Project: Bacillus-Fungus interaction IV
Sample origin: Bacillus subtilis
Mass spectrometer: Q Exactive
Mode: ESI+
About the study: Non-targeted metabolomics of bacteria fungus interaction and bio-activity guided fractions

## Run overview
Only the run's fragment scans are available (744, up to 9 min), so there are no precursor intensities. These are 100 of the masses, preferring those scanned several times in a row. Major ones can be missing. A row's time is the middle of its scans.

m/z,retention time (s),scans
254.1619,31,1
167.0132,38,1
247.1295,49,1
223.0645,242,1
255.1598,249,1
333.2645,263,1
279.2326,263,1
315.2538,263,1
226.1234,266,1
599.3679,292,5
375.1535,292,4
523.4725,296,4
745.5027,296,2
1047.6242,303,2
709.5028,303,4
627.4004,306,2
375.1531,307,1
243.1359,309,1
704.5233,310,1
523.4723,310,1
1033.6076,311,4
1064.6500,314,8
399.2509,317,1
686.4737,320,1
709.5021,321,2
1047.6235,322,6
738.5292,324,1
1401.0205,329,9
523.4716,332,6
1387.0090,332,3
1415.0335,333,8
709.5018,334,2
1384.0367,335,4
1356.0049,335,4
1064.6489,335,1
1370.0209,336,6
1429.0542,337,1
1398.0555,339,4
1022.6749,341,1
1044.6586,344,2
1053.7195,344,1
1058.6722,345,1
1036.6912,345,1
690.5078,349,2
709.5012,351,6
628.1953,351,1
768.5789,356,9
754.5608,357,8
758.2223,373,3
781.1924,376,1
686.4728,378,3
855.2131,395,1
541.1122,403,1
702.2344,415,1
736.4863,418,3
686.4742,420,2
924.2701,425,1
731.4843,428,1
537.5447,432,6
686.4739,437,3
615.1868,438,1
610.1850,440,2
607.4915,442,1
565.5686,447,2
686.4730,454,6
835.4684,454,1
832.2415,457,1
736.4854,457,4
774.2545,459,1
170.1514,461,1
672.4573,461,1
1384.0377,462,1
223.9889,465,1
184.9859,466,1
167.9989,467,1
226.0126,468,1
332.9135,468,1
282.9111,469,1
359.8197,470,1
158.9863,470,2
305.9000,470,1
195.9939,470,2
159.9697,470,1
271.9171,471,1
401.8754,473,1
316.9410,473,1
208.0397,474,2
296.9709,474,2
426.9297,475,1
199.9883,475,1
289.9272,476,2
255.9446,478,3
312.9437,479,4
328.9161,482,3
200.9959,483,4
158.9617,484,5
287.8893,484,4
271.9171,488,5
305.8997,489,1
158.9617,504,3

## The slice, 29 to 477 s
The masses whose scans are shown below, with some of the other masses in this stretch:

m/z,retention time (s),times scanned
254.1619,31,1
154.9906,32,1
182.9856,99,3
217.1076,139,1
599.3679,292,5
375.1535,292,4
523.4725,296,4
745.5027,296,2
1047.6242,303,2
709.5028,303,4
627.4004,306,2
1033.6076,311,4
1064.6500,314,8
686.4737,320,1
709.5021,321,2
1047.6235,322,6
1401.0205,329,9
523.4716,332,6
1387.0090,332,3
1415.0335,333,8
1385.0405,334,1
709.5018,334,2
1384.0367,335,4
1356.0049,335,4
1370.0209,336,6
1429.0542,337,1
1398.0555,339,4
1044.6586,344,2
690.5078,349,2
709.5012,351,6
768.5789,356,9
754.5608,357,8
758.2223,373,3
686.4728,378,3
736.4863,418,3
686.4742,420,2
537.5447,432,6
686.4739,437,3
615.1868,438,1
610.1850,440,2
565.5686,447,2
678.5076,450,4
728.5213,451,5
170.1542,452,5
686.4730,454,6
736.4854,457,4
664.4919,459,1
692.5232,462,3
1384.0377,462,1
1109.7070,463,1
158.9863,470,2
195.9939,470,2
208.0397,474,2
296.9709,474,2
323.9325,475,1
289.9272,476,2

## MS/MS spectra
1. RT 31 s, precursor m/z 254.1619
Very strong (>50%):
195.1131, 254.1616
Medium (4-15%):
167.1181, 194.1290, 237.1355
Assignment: [M+H]+ of C11H19N5O2; a weak lead is Verpacamide A, NC(N)=NCCCC1NC(=O)C2CCCN2C1=O or something close to it. Likely class: Carboxylic acids and derivatives.
Peak formulas, by exact mass: m/z 167.1181 C9H15N2O+ (C2H5N3O lost); m/z 194.1290 C10H16N3O+ (CH4N2O lost); m/z 195.1131 C10H15N2O2+ (CH5N3 lost); m/z 237.1355 C11H17N4O2+ (NH3 lost); m/z 254.1616 C11H20N5O2+ (precursor)

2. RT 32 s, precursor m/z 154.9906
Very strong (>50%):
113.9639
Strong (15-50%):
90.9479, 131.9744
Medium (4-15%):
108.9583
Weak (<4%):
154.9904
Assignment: Likely inorganic or metal-containing ion.

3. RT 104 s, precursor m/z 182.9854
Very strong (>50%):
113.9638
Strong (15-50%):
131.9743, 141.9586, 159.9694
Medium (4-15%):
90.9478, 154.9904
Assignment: Likely inorganic or metal-containing ion.

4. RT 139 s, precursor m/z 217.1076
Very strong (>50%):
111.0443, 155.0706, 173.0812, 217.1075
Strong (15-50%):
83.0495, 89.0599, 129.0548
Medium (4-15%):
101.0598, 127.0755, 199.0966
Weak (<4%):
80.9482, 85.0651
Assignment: [M+H]+ of C10H16O5; best candidate, uncertain: Lactone G (AA-DEG), O=C1CCCCC(=O)OCCOCCO1.
Structure candidates for C10H16O5 [M+H]+, most likely first: Lactone G (AA-DEG), O=C1CCCCC(=O)OCCOCCO1 (0.62); none of these (0.38)
Peak formulas, by exact mass: m/z 83.0495 C5H7O+; m/z 89.0599 C4H9O2+; m/z 101.0598 C5H9O2+; m/z 111.0443 C6H7O2+; m/z 127.0755 C7H11O2+ (C3H6O3 lost); m/z 129.0548 C6H9O3+ (C4H8O2 lost); m/z 155.0706 C8H11O3+ (C2H6O2 lost); m/z 173.0812 C8H13O4+ (C2H4O lost); m/z 199.0966 C10H15O4+ (H2O lost); m/z 217.1075 C10H17O5+ (precursor)

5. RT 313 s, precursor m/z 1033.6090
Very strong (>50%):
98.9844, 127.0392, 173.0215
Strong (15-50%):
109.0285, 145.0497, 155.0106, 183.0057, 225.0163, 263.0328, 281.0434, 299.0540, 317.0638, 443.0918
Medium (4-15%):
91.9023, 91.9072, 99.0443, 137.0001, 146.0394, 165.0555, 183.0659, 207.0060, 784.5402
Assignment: Low-mass fragments fit 127.0392 C6H7O3+, 109.0285 C6H5O2+, 99.0443 C5H7O2+. No formula scored well. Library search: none.

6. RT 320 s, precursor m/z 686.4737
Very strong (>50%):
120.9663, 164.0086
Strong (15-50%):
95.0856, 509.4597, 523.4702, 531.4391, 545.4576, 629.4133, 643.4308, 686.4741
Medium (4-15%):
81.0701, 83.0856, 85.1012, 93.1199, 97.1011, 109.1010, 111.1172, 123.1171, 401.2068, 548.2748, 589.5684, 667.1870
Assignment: Composition C35H70NNaO8P+; not identified further. Likely class: Glycerophospholipids.
Peak formulas, by exact mass: m/z 81.0701 C6H9+; m/z 83.0856 C6H11+; m/z 85.1012 C6H13+; m/z 95.0856 C7H11+; m/z 97.1011 C7H13+; m/z 109.1010 C8H13+; m/z 111.1172 C8H15+; m/z 123.1171 C9H15+; m/z 164.0086 C2H8NNaO4P+; m/z 401.2068 C18H35NaO6P+; m/z 629.4133 C32H63NaO8P+ (C3H7N lost); m/z 643.4308 C33H65NaO8P+ (C2H5N lost); m/z 686.4741 C35H70NNaO8P+ (precursor)

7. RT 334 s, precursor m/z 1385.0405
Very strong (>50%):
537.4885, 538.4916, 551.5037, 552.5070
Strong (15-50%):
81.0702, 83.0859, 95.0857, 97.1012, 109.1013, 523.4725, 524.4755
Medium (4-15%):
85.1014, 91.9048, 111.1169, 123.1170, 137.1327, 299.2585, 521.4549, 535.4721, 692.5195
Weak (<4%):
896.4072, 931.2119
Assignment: Low-mass fragments fit 137.1327 C10H17+, 123.1170 C9H15+, 111.1169 C8H15+, 109.1013 C8H13+, 97.1012 C7H13+, 95.0857 C7H11+, 85.1014 C6H13+, 83.0859 C6H11+, 81.0702 C6H9+. No formula scored well. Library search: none.

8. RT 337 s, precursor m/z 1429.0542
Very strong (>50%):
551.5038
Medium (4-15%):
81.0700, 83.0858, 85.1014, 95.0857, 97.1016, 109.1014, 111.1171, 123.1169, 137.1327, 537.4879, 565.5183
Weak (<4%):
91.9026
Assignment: Low-mass fragments fit 123.1169 C9H15+, 109.1014 C8H13+, 97.1016 C7H13+, 95.0857 C7H11+, 83.0858 C6H11+, 81.0700 C6H9+. No formula scored well. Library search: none.

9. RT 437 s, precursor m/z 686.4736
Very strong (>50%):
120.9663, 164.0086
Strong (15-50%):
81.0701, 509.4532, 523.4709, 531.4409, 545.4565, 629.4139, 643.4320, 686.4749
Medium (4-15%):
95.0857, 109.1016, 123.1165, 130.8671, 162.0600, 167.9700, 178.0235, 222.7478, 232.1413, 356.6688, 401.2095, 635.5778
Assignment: Composition C35H70NNaO8P+; not identified further. Likely class: Glycerophospholipids.
Peak formulas, by exact mass: m/z 81.0701 C6H9+; m/z 95.0857 C7H11+; m/z 109.1016 C8H13+; m/z 123.1165 C9H15+; m/z 164.0086 C2H8NNaO4P+; m/z 167.9700 C2H3NO6P+; m/z 178.0235 C3H10NNaO4P+; m/z 509.4532 C30H62NaO4+; m/z 545.4565 C33H62NaO4+; m/z 629.4139 C32H63NaO8P+ (C3H7N lost); m/z 643.4320 C33H65NaO8P+ (C2H5N lost); m/z 686.4749 C35H70NNaO8P+ (precursor)

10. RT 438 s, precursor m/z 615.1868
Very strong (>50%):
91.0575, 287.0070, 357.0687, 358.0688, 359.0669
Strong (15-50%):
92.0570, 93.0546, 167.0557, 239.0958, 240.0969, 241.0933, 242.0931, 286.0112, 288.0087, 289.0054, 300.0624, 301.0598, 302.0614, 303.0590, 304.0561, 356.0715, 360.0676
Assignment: Low-mass fragments fit 93.0546 C3H9O3+. No formula scored well. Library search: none.

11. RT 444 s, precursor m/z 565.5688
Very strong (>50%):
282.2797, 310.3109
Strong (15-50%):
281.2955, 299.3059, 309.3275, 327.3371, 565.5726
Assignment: [M+H]+ of C36H72N2O2; a weak lead is N-[2-(hexadecanoylamino)ethyl]octadecanamide, CCCCCCCCCCCCCCCCCC(=O)NCCNC(=O)CCCCCCCCCCCCCCC or something close to it. Likely class: Fatty Acyls.
Peak formulas, by exact mass: m/z 281.2955 C18H37N2+; m/z 282.2797 C18H36NO+; m/z 299.3059 C18H39N2O+; m/z 309.3275 C20H41N2+; m/z 310.3109 C20H40NO+; m/z 327.3371 C20H43N2O+; m/z 565.5726 C36H73N2O2+ (precursor)

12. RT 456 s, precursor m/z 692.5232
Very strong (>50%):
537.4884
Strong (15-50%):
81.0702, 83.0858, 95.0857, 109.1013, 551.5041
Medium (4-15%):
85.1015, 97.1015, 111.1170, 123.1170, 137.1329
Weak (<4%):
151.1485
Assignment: PE 32:0, C37H74NO8P, [M+H]+; phosphatidylethanolamine by its class-specific fragments.
Peak formulas, by exact mass: m/z 81.0702 C6H9+; m/z 83.0858 C6H11+; m/z 85.1015 C6H13+; m/z 95.0857 C7H11+; m/z 97.1015 C7H13+; m/z 109.1013 C8H13+; m/z 111.1170 C8H15+; m/z 123.1170 C9H15+; m/z 137.1329 C10H17+; m/z 537.4884 C34H65O4+; m/z 551.5041 C35H67O4+

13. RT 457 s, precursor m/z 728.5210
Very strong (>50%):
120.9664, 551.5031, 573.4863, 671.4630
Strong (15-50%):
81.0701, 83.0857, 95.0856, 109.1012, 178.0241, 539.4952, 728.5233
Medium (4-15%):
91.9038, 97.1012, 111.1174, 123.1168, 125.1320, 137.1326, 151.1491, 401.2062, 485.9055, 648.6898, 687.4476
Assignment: C38H76NNaO8P+; most likely C38H76NO8P as [M+Na]+. No structure assigned. Likely class: Glycerophospholipids.
Structure candidates for C38H76NO8P [M+Na]+, most likely first: PE-NMe(16:0/16:0), CCCCCCCCCCCCCCCC(=O)OCC(COP(=O)(O)OCCNC)OC(=O)CCCCCCCCCCCCCCC (0.07); CCCCCCCCCCCCCCCCC(=O)OCC(COP(=O)(O)OCCNC)OC(=O)CCCCCCCCCCCCCC (in silico) (0.06); CCCCCCCCCCCCCCCCC(=O)OC(COC(=O)CCCCCCCCCCCCCC)COP(=O)(O)OCCNC (in silico) (0.03); PE-NMe(18:0/14:0), CCCCCCCCCCCCCCCCCC(=O)OCC(COP(=O)(O)OCCNC)OC(=O)CCCCCCCCCCCCC (0.03); none of these (0.81)
Peak formulas, by exact mass: m/z 81.0701 C6H9+; m/z 83.0857 C6H11+; m/z 95.0856 C7H11+; m/z 97.1012 C7H13+; m/z 109.1012 C8H13+; m/z 111.1174 C8H15+; m/z 123.1168 C9H15+; m/z 125.1320 C9H17+; m/z 137.1326 C10H17+; m/z 151.1491 C11H19+; m/z 178.0241 C3H10NNaO4P+; m/z 401.2062 C18H35NaO6P+; m/z 671.4630 C35H69NaO8P+ (C3H7N lost); m/z 728.5233 C38H76NNaO8P+ (precursor)

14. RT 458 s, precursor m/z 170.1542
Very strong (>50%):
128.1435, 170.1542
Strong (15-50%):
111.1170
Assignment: C10H20NO+; most likely C10H19NO as [M+H]+. No structure assigned.
Peak formulas, by exact mass: m/z 111.1170 C8H15+ (C2H5NO lost); m/z 128.1435 C8H18N+ (C2H2O lost); m/z 170.1542 C10H20NO+ (precursor)

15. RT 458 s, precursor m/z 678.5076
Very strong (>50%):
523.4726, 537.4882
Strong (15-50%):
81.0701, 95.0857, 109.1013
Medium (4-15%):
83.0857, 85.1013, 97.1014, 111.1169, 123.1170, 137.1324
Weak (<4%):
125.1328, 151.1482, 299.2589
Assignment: Lipid: PE 31:0 (C36H72NO8P, [M+H]+).
Peak formulas, by exact mass: m/z 81.0701 C6H9+; m/z 83.0857 C6H11+; m/z 85.1013 C6H13+; m/z 95.0857 C7H11+; m/z 97.1014 C7H13+; m/z 109.1013 C8H13+; m/z 111.1169 C8H15+; m/z 123.1170 C9H15+; m/z 137.1324 C10H17+; m/z 523.4726 C33H63O4+; m/z 537.4882 C34H65O4+

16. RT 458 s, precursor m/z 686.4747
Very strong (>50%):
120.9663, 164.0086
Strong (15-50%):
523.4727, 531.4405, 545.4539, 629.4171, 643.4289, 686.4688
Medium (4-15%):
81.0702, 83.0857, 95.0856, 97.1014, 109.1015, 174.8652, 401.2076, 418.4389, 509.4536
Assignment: C35H70NNaO8P+; most likely C35H70NO8P as [M+Na]+. No structure assigned. Likely class: Glycerophospholipids.
Structure candidates for C35H70NO8P [M+Na]+, most likely first: CCCCCCCCCCCCCCC(=O)OCC(COP(=O)(O)OCCNC)OC(=O)CCCCCCCCCCCCC (0.09); CCCCCCCCCCCCCCC(=O)OC(COC(=O)CCCCCCCCCCCCC)COP(=O)(O)OCCNC (0.08); none of these (0.83)
Peak formulas, by exact mass: m/z 81.0702 C6H9+; m/z 83.0857 C6H11+; m/z 95.0856 C7H11+; m/z 97.1014 C7H13+; m/z 109.1015 C8H13+; m/z 164.0086 C2H8NNaO4P+; m/z 401.2076 C18H35NaO6P+; m/z 418.4389 C27H57NNa+; m/z 509.4536 C30H62NaO4+; m/z 545.4539 C33H62NaO4+; m/z 629.4171 C32H63NaO8P+ (C3H7N lost); m/z 643.4289 C33H65NaO8P+ (C2H5N lost); m/z 686.4688 C35H70NNaO8P+ (precursor)

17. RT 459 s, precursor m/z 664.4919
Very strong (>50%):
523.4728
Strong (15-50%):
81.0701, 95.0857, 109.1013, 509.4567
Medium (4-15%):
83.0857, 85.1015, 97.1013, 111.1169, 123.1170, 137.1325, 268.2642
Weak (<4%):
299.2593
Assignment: PE 30:0, C35H70NO8P, [M+H]+; phosphatidylethanolamine by its class-specific fragments.
Peak formulas, by exact mass: m/z 81.0701 C6H9+; m/z 83.0857 C6H11+; m/z 85.1015 C6H13+; m/z 95.0857 C7H11+; m/z 97.1013 C7H13+; m/z 109.1013 C8H13+; m/z 111.1169 C8H15+; m/z 123.1170 C9H15+; m/z 137.1325 C10H17+; m/z 268.2642 C17H34NO+; m/z 509.4567 C32H61O4+; m/z 523.4728 C33H63O4+

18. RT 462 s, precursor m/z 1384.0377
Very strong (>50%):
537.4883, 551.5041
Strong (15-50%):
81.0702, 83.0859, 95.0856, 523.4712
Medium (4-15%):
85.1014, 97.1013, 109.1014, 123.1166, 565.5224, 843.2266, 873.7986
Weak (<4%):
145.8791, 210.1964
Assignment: Composition C74H149N2O16P2+; not identified further. Another ion of the same compound would help confirm this. Much of the strong signal is not assigned to this ion.

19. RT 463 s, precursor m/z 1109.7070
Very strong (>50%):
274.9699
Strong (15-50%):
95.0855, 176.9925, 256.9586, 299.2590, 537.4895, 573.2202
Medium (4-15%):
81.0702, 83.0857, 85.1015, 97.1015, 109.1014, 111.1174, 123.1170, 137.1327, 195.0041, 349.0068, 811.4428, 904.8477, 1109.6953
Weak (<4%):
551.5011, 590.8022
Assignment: Low-mass fragments fit 123.1170 C9H15+, 111.1174 C8H15+, 109.1014 C8H13+, 97.1015 C7H13+, 95.0855 C7H11+, 83.0857 C6H11+, 81.0702 C6H9+. No formula scored well. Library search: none.

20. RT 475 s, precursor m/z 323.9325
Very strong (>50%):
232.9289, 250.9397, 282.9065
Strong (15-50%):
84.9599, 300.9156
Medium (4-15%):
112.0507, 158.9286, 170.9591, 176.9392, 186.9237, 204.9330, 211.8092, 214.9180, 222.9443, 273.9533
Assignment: Likely inorganic or metal-containing ion.

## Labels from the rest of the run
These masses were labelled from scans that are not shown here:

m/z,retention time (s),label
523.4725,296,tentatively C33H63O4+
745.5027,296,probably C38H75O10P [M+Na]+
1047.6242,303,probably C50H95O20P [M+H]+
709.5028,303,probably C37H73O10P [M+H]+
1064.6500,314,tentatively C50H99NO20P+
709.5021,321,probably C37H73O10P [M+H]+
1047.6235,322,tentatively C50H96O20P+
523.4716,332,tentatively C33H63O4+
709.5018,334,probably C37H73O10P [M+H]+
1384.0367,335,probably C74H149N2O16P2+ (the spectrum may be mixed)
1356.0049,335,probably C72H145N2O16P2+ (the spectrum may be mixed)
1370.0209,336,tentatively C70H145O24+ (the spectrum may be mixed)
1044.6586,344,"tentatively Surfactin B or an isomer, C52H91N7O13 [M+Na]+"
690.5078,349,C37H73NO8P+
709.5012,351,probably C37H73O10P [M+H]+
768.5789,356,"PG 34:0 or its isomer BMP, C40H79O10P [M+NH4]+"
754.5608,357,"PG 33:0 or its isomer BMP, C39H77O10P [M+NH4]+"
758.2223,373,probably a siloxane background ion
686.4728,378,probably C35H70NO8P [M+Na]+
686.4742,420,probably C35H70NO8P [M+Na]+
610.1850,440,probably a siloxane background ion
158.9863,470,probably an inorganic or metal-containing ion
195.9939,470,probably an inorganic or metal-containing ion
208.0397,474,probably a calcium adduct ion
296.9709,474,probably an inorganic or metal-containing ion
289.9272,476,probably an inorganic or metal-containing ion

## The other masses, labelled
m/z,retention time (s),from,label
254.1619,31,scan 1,"tentatively Verpacamide A or an isomer, C11H19N5O2 [M+H]+"
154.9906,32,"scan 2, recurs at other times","probably an inorganic or metal-containing ion (perhaps background, or a peak's tail)"
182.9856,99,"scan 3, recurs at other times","probably an inorganic or metal-containing ion (perhaps background, or a peak's tail)"
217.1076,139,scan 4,"tentatively Lactone G (AA-DEG), C10H16O5 [M+H]+, usually a lab contaminant"
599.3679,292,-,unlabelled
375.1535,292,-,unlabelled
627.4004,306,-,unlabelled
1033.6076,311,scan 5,unlabelled
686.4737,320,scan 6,C35H70NNaO8P+
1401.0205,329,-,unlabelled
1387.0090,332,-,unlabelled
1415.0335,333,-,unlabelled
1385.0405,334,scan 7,unlabelled
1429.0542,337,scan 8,unlabelled
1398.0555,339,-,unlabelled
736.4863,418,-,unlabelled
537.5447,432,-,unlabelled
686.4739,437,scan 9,C35H70NNaO8P+
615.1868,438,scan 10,unlabelled
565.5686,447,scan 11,"tentatively N-[2-(hexadecanoylamino)ethyl]octadecanamide or an isomer, C36H72N2O2 [M+H]+, usually a lab contaminant"
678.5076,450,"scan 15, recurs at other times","PE 31:0, C36H72NO8P [M+H]+ (perhaps background, or a peak's tail)"
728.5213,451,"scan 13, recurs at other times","probably C38H76NO8P [M+Na]+ (perhaps background, or a peak's tail)"
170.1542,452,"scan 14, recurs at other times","probably C10H19NO [M+H]+ (perhaps background, or a peak's tail)"
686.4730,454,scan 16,probably C35H70NO8P [M+Na]+
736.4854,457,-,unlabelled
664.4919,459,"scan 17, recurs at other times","PE 30:0, C35H70NO8P [M+H]+ (perhaps background, or a peak's tail)"
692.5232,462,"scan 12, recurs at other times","PE 32:0, C37H74NO8P [M+H]+ (perhaps background, or a peak's tail)"
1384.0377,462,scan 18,probably C74H149N2O16P2+ (the spectrum may be mixed)
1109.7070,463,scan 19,unlabelled
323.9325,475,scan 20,probably an inorganic or metal-containing ion